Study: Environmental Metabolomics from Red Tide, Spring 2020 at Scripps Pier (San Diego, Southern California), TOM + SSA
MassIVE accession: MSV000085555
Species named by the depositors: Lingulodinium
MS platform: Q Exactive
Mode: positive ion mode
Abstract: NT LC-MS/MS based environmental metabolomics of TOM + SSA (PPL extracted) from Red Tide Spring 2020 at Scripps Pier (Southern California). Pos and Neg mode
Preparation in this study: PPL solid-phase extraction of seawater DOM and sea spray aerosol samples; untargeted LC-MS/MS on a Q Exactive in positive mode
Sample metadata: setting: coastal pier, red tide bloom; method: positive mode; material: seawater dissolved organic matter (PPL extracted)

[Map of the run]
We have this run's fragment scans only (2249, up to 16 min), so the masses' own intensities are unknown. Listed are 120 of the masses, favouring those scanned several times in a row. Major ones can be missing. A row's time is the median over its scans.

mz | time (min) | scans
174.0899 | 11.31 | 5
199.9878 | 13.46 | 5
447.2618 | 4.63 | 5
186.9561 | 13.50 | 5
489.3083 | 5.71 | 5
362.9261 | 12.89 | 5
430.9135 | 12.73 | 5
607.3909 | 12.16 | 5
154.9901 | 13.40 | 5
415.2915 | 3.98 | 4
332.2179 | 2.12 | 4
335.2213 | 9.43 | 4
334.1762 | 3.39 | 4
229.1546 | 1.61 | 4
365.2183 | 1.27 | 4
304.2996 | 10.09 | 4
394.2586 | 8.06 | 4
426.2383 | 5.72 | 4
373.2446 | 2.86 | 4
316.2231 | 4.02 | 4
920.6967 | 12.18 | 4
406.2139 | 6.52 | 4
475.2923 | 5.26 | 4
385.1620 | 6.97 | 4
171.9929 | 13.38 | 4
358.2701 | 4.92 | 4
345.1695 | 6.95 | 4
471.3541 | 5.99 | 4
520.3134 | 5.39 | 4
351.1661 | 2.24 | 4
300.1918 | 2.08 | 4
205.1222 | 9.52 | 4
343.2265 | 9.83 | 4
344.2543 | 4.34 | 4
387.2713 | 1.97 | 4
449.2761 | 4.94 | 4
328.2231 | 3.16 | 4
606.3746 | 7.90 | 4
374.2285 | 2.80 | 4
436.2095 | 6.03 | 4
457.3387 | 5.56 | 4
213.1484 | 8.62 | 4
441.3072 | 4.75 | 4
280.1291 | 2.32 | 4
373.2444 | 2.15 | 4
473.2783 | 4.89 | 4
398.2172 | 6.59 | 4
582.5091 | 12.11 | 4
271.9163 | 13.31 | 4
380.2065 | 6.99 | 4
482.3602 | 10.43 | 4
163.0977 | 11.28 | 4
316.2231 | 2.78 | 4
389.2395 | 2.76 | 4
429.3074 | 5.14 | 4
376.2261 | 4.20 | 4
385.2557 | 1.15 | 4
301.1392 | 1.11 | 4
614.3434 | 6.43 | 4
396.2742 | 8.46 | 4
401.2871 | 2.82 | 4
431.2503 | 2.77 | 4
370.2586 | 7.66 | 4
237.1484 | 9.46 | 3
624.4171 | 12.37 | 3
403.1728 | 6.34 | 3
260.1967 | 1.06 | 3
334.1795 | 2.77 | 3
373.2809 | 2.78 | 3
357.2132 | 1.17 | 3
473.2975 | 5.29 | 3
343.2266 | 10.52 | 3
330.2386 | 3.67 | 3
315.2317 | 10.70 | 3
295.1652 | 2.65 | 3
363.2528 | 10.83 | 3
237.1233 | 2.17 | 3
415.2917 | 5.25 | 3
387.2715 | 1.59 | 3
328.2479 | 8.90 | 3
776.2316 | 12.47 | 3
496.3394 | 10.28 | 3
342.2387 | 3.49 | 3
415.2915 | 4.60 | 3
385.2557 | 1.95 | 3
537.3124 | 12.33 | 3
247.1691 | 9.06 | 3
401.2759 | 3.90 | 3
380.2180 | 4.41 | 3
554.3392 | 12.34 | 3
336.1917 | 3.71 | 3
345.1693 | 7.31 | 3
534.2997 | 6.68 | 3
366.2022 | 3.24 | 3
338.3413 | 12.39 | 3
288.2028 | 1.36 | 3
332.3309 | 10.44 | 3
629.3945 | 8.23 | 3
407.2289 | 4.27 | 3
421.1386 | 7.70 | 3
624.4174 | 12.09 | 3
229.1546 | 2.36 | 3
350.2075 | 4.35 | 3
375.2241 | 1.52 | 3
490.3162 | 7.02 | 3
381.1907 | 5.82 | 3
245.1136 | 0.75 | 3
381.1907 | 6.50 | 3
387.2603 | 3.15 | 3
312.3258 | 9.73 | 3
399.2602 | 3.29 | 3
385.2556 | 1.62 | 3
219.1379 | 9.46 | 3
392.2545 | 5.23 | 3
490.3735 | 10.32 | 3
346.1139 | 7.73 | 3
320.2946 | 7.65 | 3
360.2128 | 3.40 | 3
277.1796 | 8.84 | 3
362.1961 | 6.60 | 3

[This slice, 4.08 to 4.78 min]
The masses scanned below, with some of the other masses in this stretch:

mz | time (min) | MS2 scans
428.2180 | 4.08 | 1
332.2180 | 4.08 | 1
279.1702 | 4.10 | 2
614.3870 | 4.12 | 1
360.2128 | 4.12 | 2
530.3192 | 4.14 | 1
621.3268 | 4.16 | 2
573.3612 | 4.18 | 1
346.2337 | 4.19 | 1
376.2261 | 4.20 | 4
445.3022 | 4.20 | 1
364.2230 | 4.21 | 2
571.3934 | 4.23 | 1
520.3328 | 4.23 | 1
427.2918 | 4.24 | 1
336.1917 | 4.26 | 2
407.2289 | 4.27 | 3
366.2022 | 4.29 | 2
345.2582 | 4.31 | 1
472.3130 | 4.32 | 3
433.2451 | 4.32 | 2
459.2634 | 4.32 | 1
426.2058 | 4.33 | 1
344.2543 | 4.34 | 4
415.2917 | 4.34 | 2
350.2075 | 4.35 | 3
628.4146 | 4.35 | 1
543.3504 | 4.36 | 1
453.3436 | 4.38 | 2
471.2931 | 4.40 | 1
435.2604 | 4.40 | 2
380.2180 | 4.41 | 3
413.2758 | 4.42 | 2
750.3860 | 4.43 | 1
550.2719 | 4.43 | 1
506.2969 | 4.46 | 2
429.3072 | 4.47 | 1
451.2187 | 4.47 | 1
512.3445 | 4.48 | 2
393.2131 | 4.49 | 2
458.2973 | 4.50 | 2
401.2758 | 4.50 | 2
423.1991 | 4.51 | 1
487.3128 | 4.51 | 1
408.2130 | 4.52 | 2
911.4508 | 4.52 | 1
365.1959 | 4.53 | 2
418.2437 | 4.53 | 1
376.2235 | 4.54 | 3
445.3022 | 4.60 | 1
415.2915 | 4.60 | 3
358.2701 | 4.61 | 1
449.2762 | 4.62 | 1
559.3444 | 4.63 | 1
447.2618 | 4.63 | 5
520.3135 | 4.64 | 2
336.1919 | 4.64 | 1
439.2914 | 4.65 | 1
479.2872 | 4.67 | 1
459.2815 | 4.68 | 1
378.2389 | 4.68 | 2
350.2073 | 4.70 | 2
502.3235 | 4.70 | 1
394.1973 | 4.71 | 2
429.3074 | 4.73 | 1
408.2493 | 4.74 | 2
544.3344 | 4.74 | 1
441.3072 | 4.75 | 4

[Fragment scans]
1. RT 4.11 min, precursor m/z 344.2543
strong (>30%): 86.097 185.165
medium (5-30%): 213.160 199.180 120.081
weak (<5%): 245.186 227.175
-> Tentatively Val-Leu-Ile, CCC(C)C(NC(=O)C(CC(C)C)NC(=O)C(N)C(C)C)C(=O)O or a related isomer (C17H33N3O4, [M+H]+). Class: Polypeptides.
Peak assignments: 245.186 C12H25N2O3+ loss of C5H9NO | 227.175 C12H23N2O2+ loss of C5H11NO2 | 213.160 C11H21N2O2+ loss of C6H13NO2 | 199.180 C11H23N2O+ loss of C6H11NO3 | 185.165 C10H21N2O+ loss of C7H13NO3 | 86.097 C5H12N+

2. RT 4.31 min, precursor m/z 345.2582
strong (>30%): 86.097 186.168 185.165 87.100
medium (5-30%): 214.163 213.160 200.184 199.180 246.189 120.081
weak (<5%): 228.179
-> Likely formula C17H33N3O4 ([M+H]+, ion C17H34N3O4+). What was isolated is the M+1 isotope of that ion.

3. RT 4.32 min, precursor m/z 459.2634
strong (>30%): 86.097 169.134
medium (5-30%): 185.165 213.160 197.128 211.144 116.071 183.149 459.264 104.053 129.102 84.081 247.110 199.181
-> Ranked ion formulas (unconfirmed): C21H39N4O5S+ 0.29; C29H35N2O3+ 0.21. Small ions: 169.134 C9H17N2O+, 116.071 C5H10NO2+, 86.097 C5H12N+, 84.081 C5H10N+. Commonly read as 86.097 (leucine or isoleucine immonium), though other structures fit.

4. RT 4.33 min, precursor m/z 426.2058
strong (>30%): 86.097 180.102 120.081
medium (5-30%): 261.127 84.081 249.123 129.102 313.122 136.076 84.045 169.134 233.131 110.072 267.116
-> Likely formula C20H31N3O5S ([M+H]+, ion C20H32N3O5S+).
Peak assignments: 313.122 C14H21N2O4S+ loss of C6H11NO | 267.116 C13H19N2O2S+ loss of C7H13NO3 | 261.127 C11H21N2O3S+ loss of C9H11NO2 | 249.123 C13H17N2O3+ loss of C7H15NO2S | 180.102 C10H14NO2+ | 169.134 C9H17N2O+ | 136.076 C8H10NO+ | 110.072 C5H8N3+ | 86.097 C5H12N+ | 84.081 C5H10N+ | 84.045 C4H6NO+

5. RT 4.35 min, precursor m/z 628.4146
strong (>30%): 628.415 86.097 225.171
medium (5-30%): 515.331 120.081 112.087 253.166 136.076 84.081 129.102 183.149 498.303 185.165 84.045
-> Small ions: 136.076 C8H10NO+, 112.087 C5H10N3+, 86.097 C5H12N+, 84.045 C4H6NO+. Commonly read as 136.076 (tyrosine immonium), 86.097 (leucine or isoleucine immonium), though other structures fit.

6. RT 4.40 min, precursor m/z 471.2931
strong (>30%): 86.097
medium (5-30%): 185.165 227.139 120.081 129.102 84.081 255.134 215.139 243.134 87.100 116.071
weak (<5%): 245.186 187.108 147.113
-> Small ions: 116.071 C5H10NO2+, 86.097 C5H12N+, 84.081 C5H10N+. Commonly read as 86.097 (leucine or isoleucine immonium), though other structures fit.

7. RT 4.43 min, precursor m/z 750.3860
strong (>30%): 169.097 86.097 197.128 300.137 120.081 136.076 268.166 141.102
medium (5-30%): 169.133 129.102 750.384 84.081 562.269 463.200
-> Small ions: 169.133 C9H17N2O+, 169.097 C8H13N2O2+, 141.102 C7H13N2O+, 136.076 C8H10NO+, 86.097 C5H12N+, 84.081 C5H10N+. Commonly read as 136.076 (tyrosine immonium), 86.097 (leucine or isoleucine immonium), 84.081 (lysine or pipecolate immonium), though other structures fit.

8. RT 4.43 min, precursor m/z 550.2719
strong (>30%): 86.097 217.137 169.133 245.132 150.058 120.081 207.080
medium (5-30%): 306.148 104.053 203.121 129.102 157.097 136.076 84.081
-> Small ions: 169.133 C9H17N2O+, 157.097 C7H13N2O2+, 136.076 C8H10NO+, 86.097 C5H12N+, 84.081 C5H10N+. Commonly read as 86.097 (leucine or isoleucine immonium), though other structures fit.

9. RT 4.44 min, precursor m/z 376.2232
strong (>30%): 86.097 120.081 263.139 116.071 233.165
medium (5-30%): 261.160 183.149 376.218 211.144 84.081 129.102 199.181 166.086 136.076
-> Tentatively Leu-Phe-Pro, CC(C)CC(N)C(=O)NC(Cc1ccccc1)C(=O)N1CCCC1C(=O)O or a related isomer (C20H29N3O4, [M+H]+).
Candidates for C20H29N3O4 [M+H]+, with the chance of each: 25% Leu-Phe-Pro, CC(C)CC(N)C(=O)NC(Cc1ccccc1)C(=O)N1CCCC1C(=O)O | 9% Ile-Phe-Pro, CCC(C)C(N)C(=O)NC(Cc1ccccc1)C(=O)N1CCCC1C(=O)O | 4% Phe-Leu-Pro, CC(C)CC(NC(=O)C(N)Cc1ccccc1)C(=O)N1CCCC1C(=O)O | 4% Phe-Ile-Pro, CCC(C)C(NC(=O)C(N)Cc1ccccc1)C(=O)N1CCCC1C(=O)O | 58% none of these
Peak assignments: 263.139 C14H19N2O3+ loss of C6H11NO | 261.160 C15H21N2O2+ loss of C5H9NO2 | 233.165 C14H21N2O+ loss of C6H9NO3 | 211.144 C11H19N2O2+ loss of C9H11NO2 | 199.181 C11H23N2O+ loss of C9H7NO3 | 183.149 C10H19N2O+ loss of C10H11NO3 | 166.086 C9H12NO2+ | 136.076 C8H10NO+ | 116.071 C5H10NO2+ | 86.097 C5H12N+ | 84.081 C5H10N+

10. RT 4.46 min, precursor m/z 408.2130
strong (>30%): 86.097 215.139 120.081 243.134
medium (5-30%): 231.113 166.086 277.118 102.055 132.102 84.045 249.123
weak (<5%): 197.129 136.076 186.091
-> Tentatively Ile-Glu-Phe, CCC(C)C(N)C(=O)NC(CCC(=O)O)C(=O)NC(Cc1ccccc1)C(=O)O or a related isomer (C20H29N3O6, [M+H]+).
Candidates for C20H29N3O6 [M+H]+, with the chance of each: 34% Ile-Glu-Phe, CCC(C)C(N)C(=O)NC(CCC(=O)O)C(=O)NC(Cc1ccccc1)C(=O)O | 9% Leu-Glu-Phe, CC(C)CC(N)C(=O)NC(CCC(=O)O)C(=O)NC(Cc1ccccc1)C(=O)O | 4% Glu-Ile-Phe, CCC(C)C(NC(=O)C(N)CCC(=O)O)C(=O)NC(Cc1ccccc1)C(=O)O | 53% none of these
Peak assignments: 277.118 C14H17N2O4+ loss of C6H13NO2 | 249.123 C13H17N2O3+ loss of C7H13NO3 | 243.134 C11H19N2O4+ loss of C9H11NO2 | 231.113 C13H15N2O2+ loss of C7H15NO4 | 215.139 C10H19N2O3+ loss of C10H11NO3 | 197.129 C10H17N2O2+ | 186.091 C12H12NO+ | 166.086 C9H12NO2+ | 136.076 C8H10NO+ | 132.102 C6H14NO2+ | 102.055 C4H8NO2+ | 86.097 C5H12N+ | 84.045 C4H6NO+

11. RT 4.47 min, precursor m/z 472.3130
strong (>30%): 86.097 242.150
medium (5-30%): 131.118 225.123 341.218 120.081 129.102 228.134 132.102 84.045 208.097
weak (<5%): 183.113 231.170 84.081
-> Likely formula C22H41N5O6 ([M+H]+, ion C22H42N5O6+).
Peak assignments: 341.218 C16H29N4O4+ loss of C6H13NO2 | 242.150 C11H20N3O3+ | 231.170 C11H23N2O3+ | 228.134 C10H18N3O3+ | 225.123 C11H17N2O3+ | 208.097 C11H14NO3+ | 183.113 C9H15N2O2+ | 132.102 C6H14NO2+ | 131.118 C6H15N2O+ | 86.097 C5H12N+ | 84.081 C5H10N+ | 84.045 C4H6NO+

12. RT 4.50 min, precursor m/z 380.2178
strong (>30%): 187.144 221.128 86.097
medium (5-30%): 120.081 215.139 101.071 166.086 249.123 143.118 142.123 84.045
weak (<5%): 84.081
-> Likely formula C19H29N3O5 ([M+H]+, ion C19H30N3O5+). Class: Polypeptides.
Candidates for C19H29N3O5 [M+H]+, with the chance of each: 16% Thr-Phe-Ile, CCC(C)C(NC(=O)C(Cc1ccccc1)NC(=O)C(N)C(C)O)C(=O)O | 5% Thr-Phe-Leu, CC(C)CC(NC(=O)C(Cc1ccccc1)NC(=O)C(N)C(C)O)C(=O)O | 79% none of these
Peak assignments: 249.123 C13H17N2O3+ loss of C6H13NO2 | 221.128 C12H17N2O2+ loss of C7H13NO3 | 215.139 C10H19N2O3+ loss of C9H11NO2 | 187.144 C9H19N2O2+ loss of C10H11NO3 | 166.086 C9H12NO2+ | 143.118 C7H15N2O+ | 142.123 C8H16NO+ | 101.071 C4H9N2O+ | 86.097 C5H12N+ | 84.081 C5H10N+ | 84.045 C4H6NO+

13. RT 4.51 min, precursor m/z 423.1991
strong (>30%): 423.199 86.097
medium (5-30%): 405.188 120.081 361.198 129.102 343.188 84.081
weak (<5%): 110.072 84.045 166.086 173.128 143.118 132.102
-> Ranked ion formulas (unconfirmed): C18H27N6O6+ 0.13. Small ions: 173.128 C8H17N2O2+, 143.118 C7H15N2O+, 132.102 C6H14NO2+, 110.072 C5H8N3+, 86.097 C5H12N+, 84.081 C5H10N+, 84.045 C4H6NO+. Commonly read as 86.097 (leucine or isoleucine immonium), 84.081 (lysine or pipecolate immonium), though other structures fit.

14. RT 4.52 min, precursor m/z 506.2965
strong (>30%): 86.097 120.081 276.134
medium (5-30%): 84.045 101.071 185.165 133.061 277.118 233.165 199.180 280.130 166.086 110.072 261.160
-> Likely formula C25H39N5O6 ([M+H]+, ion C25H40N5O6+). Class: Polypeptides.
Candidates for C25H39N5O6 [M+H]+, with the chance of each: 15% CCC(C)C(N)C(=O)NC(C(=O)NC(CCC(N)=O)C(=O)NC(Cc1ccccc1)C(=O)O)C(C)C (in silico) | 85% none of these
Peak assignments: 280.130 C13H18N3O4+ | 277.118 C14H17N2O4+ | 276.134 C14H18N3O3+ | 261.160 C15H21N2O2+ | 233.165 C14H21N2O+ | 199.180 C11H23N2O+ | 185.165 C10H21N2O+ | 166.086 C9H12NO2+ | 133.061 C4H9N2O3+ | 110.072 C5H8N3+ | 101.071 C4H9N2O+ | 86.097 C5H12N+ | 84.045 C4H6NO+

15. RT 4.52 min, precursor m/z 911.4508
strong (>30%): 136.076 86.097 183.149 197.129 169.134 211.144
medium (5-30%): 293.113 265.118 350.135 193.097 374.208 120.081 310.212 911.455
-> Small ions: 169.134 C9H17N2O+, 136.076 C8H10NO+, 86.097 C5H12N+. Commonly read as 136.076 (tyrosine immonium), 86.097 (leucine or isoleucine immonium), though other structures fit.

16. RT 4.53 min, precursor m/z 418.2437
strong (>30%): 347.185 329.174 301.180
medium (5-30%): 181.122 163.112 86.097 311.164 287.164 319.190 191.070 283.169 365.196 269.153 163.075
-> Tentative composition C20H36NO8+.
Peak assignments: 365.196 C20H29O6+ loss of 2 H2O + NH3 | 347.185 C20H27O5+ | 329.174 C20H25O4+ | 319.190 C19H27O4+ | 301.180 C19H25O3+ | 287.164 C18H23O3+ | 283.169 C19H23O2+ | 269.153 C18H21O2+ | 191.070 C11H11O3+ | 181.122 C11H17O2+ | 163.112 C11H15O+ | 163.075 C10H11O2+

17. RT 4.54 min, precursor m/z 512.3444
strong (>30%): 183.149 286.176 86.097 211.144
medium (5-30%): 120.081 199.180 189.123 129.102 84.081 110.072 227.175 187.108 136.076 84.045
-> Likely formula C25H45N5O6 ([M+H]+, ion C25H46N5O6+). Class: Polypeptides. This scan alone may not settle the call.
Peak assignments: 286.176 C13H24N3O4+ | 227.175 C12H23N2O2+ | 211.144 C11H19N2O2+ | 199.180 C11H23N2O+ | 189.123 C8H17N2O3+ | 187.108 C8H15N2O3+ | 183.149 C10H19N2O+ | 136.076 C8H10NO+ | 110.072 C5H8N3+ | 86.097 C5H12N+ | 84.081 C5H10N+ | 84.045 C4H6NO+

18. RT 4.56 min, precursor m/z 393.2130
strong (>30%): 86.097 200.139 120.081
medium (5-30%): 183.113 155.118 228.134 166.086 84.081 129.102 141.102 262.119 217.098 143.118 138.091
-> Tentatively Asn-Ile-Phe, CCC(C)C(NC(=O)C(N)CC(N)=O)C(=O)NC(Cc1ccccc1)C(=O)O or a related isomer (C19H28N4O5, [M+H]+). Class: Polypeptides.
Candidates for C19H28N4O5 [M+H]+, with the chance of each: 9% Asn-Ile-Phe, CCC(C)C(NC(=O)C(N)CC(N)=O)C(=O)NC(Cc1ccccc1)C(=O)O | 8% Asn-Leu-Phe, CC(C)CC(NC(=O)C(N)CC(N)=O)C(=O)NC(Cc1ccccc1)C(=O)O | 83% none of these
Peak assignments: 262.119 C13H16N3O3+ loss of C6H13NO2 | 228.134 C10H18N3O3+ loss of C9H11NO2 | 217.098 C12H13N2O2+ loss of C7H16N2O3 | 200.139 C9H18N3O2+ loss of C10H11NO3 | 183.113 C9H15N2O2+ | 166.086 C9H12NO2+ | 155.118 C8H15N2O+ | 143.118 C7H15N2O+ | 141.102 C7H13N2O+ | 138.091 C8H12NO+ | 86.097 C5H12N+ | 84.081 C5H10N+

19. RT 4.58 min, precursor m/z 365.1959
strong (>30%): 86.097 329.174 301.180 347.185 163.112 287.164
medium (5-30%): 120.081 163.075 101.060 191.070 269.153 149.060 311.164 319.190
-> Neutral losses: H2O to 347.185, 2 H2O to 329.174, 3 H2O to 311.164, CH2O2 + H2O to 301.180. Small ions: 163.112 C11H15O+, 101.060 C5H9O2+, 86.097 C5H12N+. Commonly read as 86.097 (leucine or isoleucine immonium), though other structures fit.

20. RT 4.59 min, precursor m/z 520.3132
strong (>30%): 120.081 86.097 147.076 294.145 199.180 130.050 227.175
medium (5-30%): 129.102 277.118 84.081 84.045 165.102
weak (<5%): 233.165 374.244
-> Tentative composition C26H42N5O6+. This scan alone may not settle the call.
Peak assignments: 374.244 C21H32N3O3+ loss of C5H10N2O3 | 294.145 C14H20N3O4+ | 277.118 C14H17N2O4+ | 233.165 C14H21N2O+ | 227.175 C12H23N2O2+ | 199.180 C11H23N2O+ | 165.102 C9H13N2O+ | 147.076 C5H11N2O3+ | 130.050 C5H8NO3+ | 86.097 C5H12N+ | 84.081 C5H10N+ | 84.045 C4H6NO+

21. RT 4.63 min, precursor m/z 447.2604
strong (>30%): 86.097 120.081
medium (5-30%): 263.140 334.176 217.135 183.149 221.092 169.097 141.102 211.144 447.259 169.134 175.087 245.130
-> Likely formula C23H34N4O5 ([M+H]+, ion C23H35N4O5+). Class: Polypeptides. This scan alone may not settle the call.
Peak assignments: 447.259 C23H35N4O5+ (precursor) | 334.176 C17H24N3O4+ loss of C6H11NO | 263.140 C14H19N2O3+ loss of C9H16N2O2 | 245.130 C14H17N2O2+ | 221.092 C11H13N2O3+ | 217.135 C13H17N2O+ | 211.144 C11H19N2O2+ | 183.149 C10H19N2O+ | 175.087 C10H11N2O+ | 169.134 C9H17N2O+ | 169.097 C8H13N2O2+ | 141.102 C7H13N2O+ | 86.097 C5H12N+

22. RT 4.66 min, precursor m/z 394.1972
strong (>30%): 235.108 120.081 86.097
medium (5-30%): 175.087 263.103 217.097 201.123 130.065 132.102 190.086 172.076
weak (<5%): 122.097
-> Likely formula C19H27N3O6 ([M+H]+, ion C19H28N3O6+). Class: Polypeptides.
Peak assignments: 263.103 C13H15N2O4+ loss of C6H13NO2 | 235.108 C12H15N2O3+ loss of C7H13NO3 | 217.097 C12H13N2O2+ loss of C7H15NO4 | 201.123 C9H17N2O3+ loss of C10H11NO3 | 190.086 C11H12NO2+ | 175.087 C10H11N2O+ | 172.076 C11H10NO+ | 132.102 C6H14NO2+ | 130.065 C9H8N+ | 122.097 C8H12N+ | 86.097 C5H12N+

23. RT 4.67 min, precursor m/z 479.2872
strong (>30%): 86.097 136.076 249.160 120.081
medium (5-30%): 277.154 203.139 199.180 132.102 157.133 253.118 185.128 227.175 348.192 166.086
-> Small ions: 157.133 C8H17N2O+, 136.076 C8H10NO+, 132.102 C6H14NO2+, 86.097 C5H12N+. Commonly read as 136.076 (tyrosine immonium), 86.097 (leucine or isoleucine immonium), though other structures fit.

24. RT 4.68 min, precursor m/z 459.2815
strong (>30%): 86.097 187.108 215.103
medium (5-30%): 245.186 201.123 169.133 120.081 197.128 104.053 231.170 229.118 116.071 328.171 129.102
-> Tentatively CCC(C)C(N)C(=O)NC(CC(C)C)C(=O)NC(CC(=O)O)C(=O)NC(C(=O)O)C(C)C or a related isomer (C21H38N4O7, [M+H]+). Class: Polypeptides.
Peak assignments: 245.186 C12H25N2O3+ | 231.170 C11H23N2O3+ | 229.118 C10H17N2O4+ | 215.103 C9H15N2O4+ | 201.123 C9H17N2O3+ | 197.128 C10H17N2O2+ | 187.108 C8H15N2O3+ | 169.133 C9H17N2O+ | 116.071 C5H10NO2+ | 86.097 C5H12N+

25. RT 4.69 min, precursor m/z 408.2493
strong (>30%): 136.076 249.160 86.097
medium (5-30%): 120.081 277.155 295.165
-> Tentatively Tyr-Leu-Ile, CCC(C)C(NC(=O)C(CC(C)C)NC(=O)C(N)Cc1ccc(O)cc1)C(=O)O or a related isomer (C21H33N3O5, [M+H]+).
Candidates for C21H33N3O5 [M+H]+, with the chance of each: 4% Tyr-Leu-Leu, CC(C)CC(NC(=O)C(CC(C)C)NC(=O)C(N)Cc1ccc(O)cc1)C(=O)O | 4% Tyr-Leu-Ile, CCC(C)C(NC(=O)C(CC(C)C)NC(=O)C(N)Cc1ccc(O)cc1)C(=O)O | 3% Neurotensin 11-13, CCC(C)C(NC(=O)C(N)Cc1ccc(O)cc1)C(=O)NC(CC(C)C)C(=O)O | 3% Leu-Tyr-Ile, CCC(C)C(NC(=O)C(Cc1ccc(O)cc1)NC(=O)C(N)CC(C)C)C(=O)O | 86% none of these
Peak assignments: 295.165 C15H23N2O4+ loss of C6H11NO | 277.155 C15H21N2O3+ loss of C6H13NO2 | 249.160 C14H21N2O2+ loss of C7H13NO3 | 136.076 C8H10NO+ | 86.097 C5H12N+

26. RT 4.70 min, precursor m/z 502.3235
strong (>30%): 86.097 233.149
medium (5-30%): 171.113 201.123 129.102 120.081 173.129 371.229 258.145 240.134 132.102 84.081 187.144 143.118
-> Likely formula C23H43N5O7 ([M+H]+, ion C23H44N5O7+).
Peak assignments: 371.229 C17H31N4O5+ loss of C6H13NO2 | 258.145 C11H20N3O4+ | 240.134 C11H18N3O3+ | 233.149 C10H21N2O4+ | 201.123 C9H17N2O3+ | 187.144 C9H19N2O2+ | 173.129 C8H17N2O2+ | 171.113 C8H15N2O2+ | 143.118 C7H15N2O+ | 132.102 C6H14NO2+ | 86.097 C5H12N+ | 84.081 C5H10N+

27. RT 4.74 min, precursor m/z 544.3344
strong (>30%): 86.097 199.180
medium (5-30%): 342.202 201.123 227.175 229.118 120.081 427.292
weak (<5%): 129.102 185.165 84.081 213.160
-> Likely formula C25H45N5O8 ([M+H]+, ion C25H46N5O8+).
Peak assignments: 427.292 C21H39N4O5+ loss of C4H7NO3 | 342.202 C16H28N3O5+ | 229.118 C10H17N2O4+ | 227.175 C12H23N2O2+ | 213.160 C11H21N2O2+ | 201.123 C9H17N2O3+ | 199.180 C11H23N2O+ | 185.165 C10H21N2O+ | 86.097 C5H12N+ | 84.081 C5H10N+

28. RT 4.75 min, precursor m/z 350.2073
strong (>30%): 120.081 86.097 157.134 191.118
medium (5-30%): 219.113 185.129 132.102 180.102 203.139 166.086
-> Likely formula C18H27N3O4 ([M+H]+, ion C18H28N3O4+).
Candidates for C18H27N3O4 [M+H]+, with the chance of each: 16% Ala-Phe-Leu, CC(C)CC(NC(=O)C(Cc1ccccc1)NC(=O)C(C)N)C(=O)O | 12% Ala-Phe-Ile, CCC(C)C(NC(=O)C(Cc1ccccc1)NC(=O)C(C)N)C(=O)O | 72% none of these
Peak assignments: 219.113 C12H15N2O2+ loss of C6H13NO2 | 203.139 C9H19N2O3+ loss of C9H9NO | 191.118 C11H15N2O+ loss of C7H13NO3 | 185.129 C9H17N2O2+ loss of C9H11NO2 | 180.102 C10H14NO2+ loss of C8H14N2O2 | 166.086 C9H12NO2+ loss of C9H16N2O2 | 157.134 C8H17N2O+ loss of C10H11NO3 | 132.102 C6H14NO2+ | 86.097 C5H12N+

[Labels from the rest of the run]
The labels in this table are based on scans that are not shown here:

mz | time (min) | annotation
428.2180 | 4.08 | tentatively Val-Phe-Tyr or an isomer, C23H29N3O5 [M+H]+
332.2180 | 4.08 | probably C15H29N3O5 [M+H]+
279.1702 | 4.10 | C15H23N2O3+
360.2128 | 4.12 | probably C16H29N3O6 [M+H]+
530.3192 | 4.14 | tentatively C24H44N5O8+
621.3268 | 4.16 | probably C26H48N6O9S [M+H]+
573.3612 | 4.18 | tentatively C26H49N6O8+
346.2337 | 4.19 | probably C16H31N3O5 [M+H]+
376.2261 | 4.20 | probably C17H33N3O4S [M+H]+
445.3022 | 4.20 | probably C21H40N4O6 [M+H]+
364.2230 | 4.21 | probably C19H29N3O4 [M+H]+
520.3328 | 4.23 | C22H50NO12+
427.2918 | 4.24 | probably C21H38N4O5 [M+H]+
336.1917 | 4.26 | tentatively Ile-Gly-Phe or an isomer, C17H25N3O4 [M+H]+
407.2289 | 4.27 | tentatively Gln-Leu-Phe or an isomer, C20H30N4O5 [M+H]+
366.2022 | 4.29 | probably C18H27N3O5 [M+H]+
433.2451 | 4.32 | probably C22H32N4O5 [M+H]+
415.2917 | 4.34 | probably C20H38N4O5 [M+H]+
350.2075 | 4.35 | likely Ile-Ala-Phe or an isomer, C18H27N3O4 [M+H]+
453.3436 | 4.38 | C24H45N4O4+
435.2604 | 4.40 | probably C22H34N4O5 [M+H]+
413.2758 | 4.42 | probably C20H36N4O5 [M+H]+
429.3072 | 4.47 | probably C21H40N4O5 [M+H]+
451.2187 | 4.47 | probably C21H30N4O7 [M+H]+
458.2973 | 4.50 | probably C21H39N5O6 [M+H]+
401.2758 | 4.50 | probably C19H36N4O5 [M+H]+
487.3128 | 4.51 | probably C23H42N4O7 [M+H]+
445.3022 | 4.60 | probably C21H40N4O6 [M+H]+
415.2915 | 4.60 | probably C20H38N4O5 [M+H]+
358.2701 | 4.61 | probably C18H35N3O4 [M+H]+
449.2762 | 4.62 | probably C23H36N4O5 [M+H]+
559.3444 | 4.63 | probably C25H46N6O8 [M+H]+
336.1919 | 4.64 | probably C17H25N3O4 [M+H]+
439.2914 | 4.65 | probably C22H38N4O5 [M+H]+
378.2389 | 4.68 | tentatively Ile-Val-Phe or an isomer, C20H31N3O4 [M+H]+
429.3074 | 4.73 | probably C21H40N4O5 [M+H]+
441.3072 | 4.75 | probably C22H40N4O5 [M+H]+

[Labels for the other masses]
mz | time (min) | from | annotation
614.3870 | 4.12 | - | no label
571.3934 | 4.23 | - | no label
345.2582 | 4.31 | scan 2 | perhaps an isotope peak of C17H34N3O4+
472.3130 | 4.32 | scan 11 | probably C22H41N5O6 [M+H]+
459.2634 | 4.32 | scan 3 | no label
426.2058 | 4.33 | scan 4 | probably C20H31N3O5S [M+H]+
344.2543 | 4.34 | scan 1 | tentatively Val-Leu-Ile or an isomer, C17H33N3O4 [M+H]+
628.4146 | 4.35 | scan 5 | no label
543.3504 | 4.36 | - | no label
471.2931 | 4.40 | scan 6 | no label
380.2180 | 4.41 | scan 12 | probably C19H29N3O5 [M+H]+
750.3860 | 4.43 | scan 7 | no label
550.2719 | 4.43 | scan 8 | no label
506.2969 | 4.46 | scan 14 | probably C25H39N5O6 [M+H]+
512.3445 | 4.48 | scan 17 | probably C25H45N5O6 [M+H]+
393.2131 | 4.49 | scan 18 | tentatively Asn-Ile-Phe or an isomer, C19H28N4O5 [M+H]+
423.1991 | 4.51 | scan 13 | no label
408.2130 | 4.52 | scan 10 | tentatively Ile-Glu-Phe or an isomer, C20H29N3O6 [M+H]+
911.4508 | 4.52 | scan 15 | no label
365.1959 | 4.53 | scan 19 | no label
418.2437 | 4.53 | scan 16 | tentatively C20H36NO8+
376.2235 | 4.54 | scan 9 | tentatively Leu-Phe-Pro or an isomer, C20H29N3O4 [M+H]+
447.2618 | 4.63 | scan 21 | probably C23H34N4O5 [M+H]+
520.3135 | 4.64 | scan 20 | tentatively C26H42N5O6+
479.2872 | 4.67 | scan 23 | no label
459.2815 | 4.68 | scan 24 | tentatively CCC(C)C(N)C(=O)NC(CC(C)C)C(=O)NC(CC(=O)O)C(=O)NC(C(=O)O)C(C)C or an isomer, C21H38N4O7 [M+H]+
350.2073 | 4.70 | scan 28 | probably C18H27N3O4 [M+H]+
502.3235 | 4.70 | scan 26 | probably C23H43N5O7 [M+H]+
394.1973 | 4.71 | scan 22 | probably C19H27N3O6 [M+H]+
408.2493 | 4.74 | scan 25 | tentatively Tyr-Leu-Ile or an isomer, C21H33N3O5 [M+H]+
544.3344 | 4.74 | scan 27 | probably C25H45N5O8 [M+H]+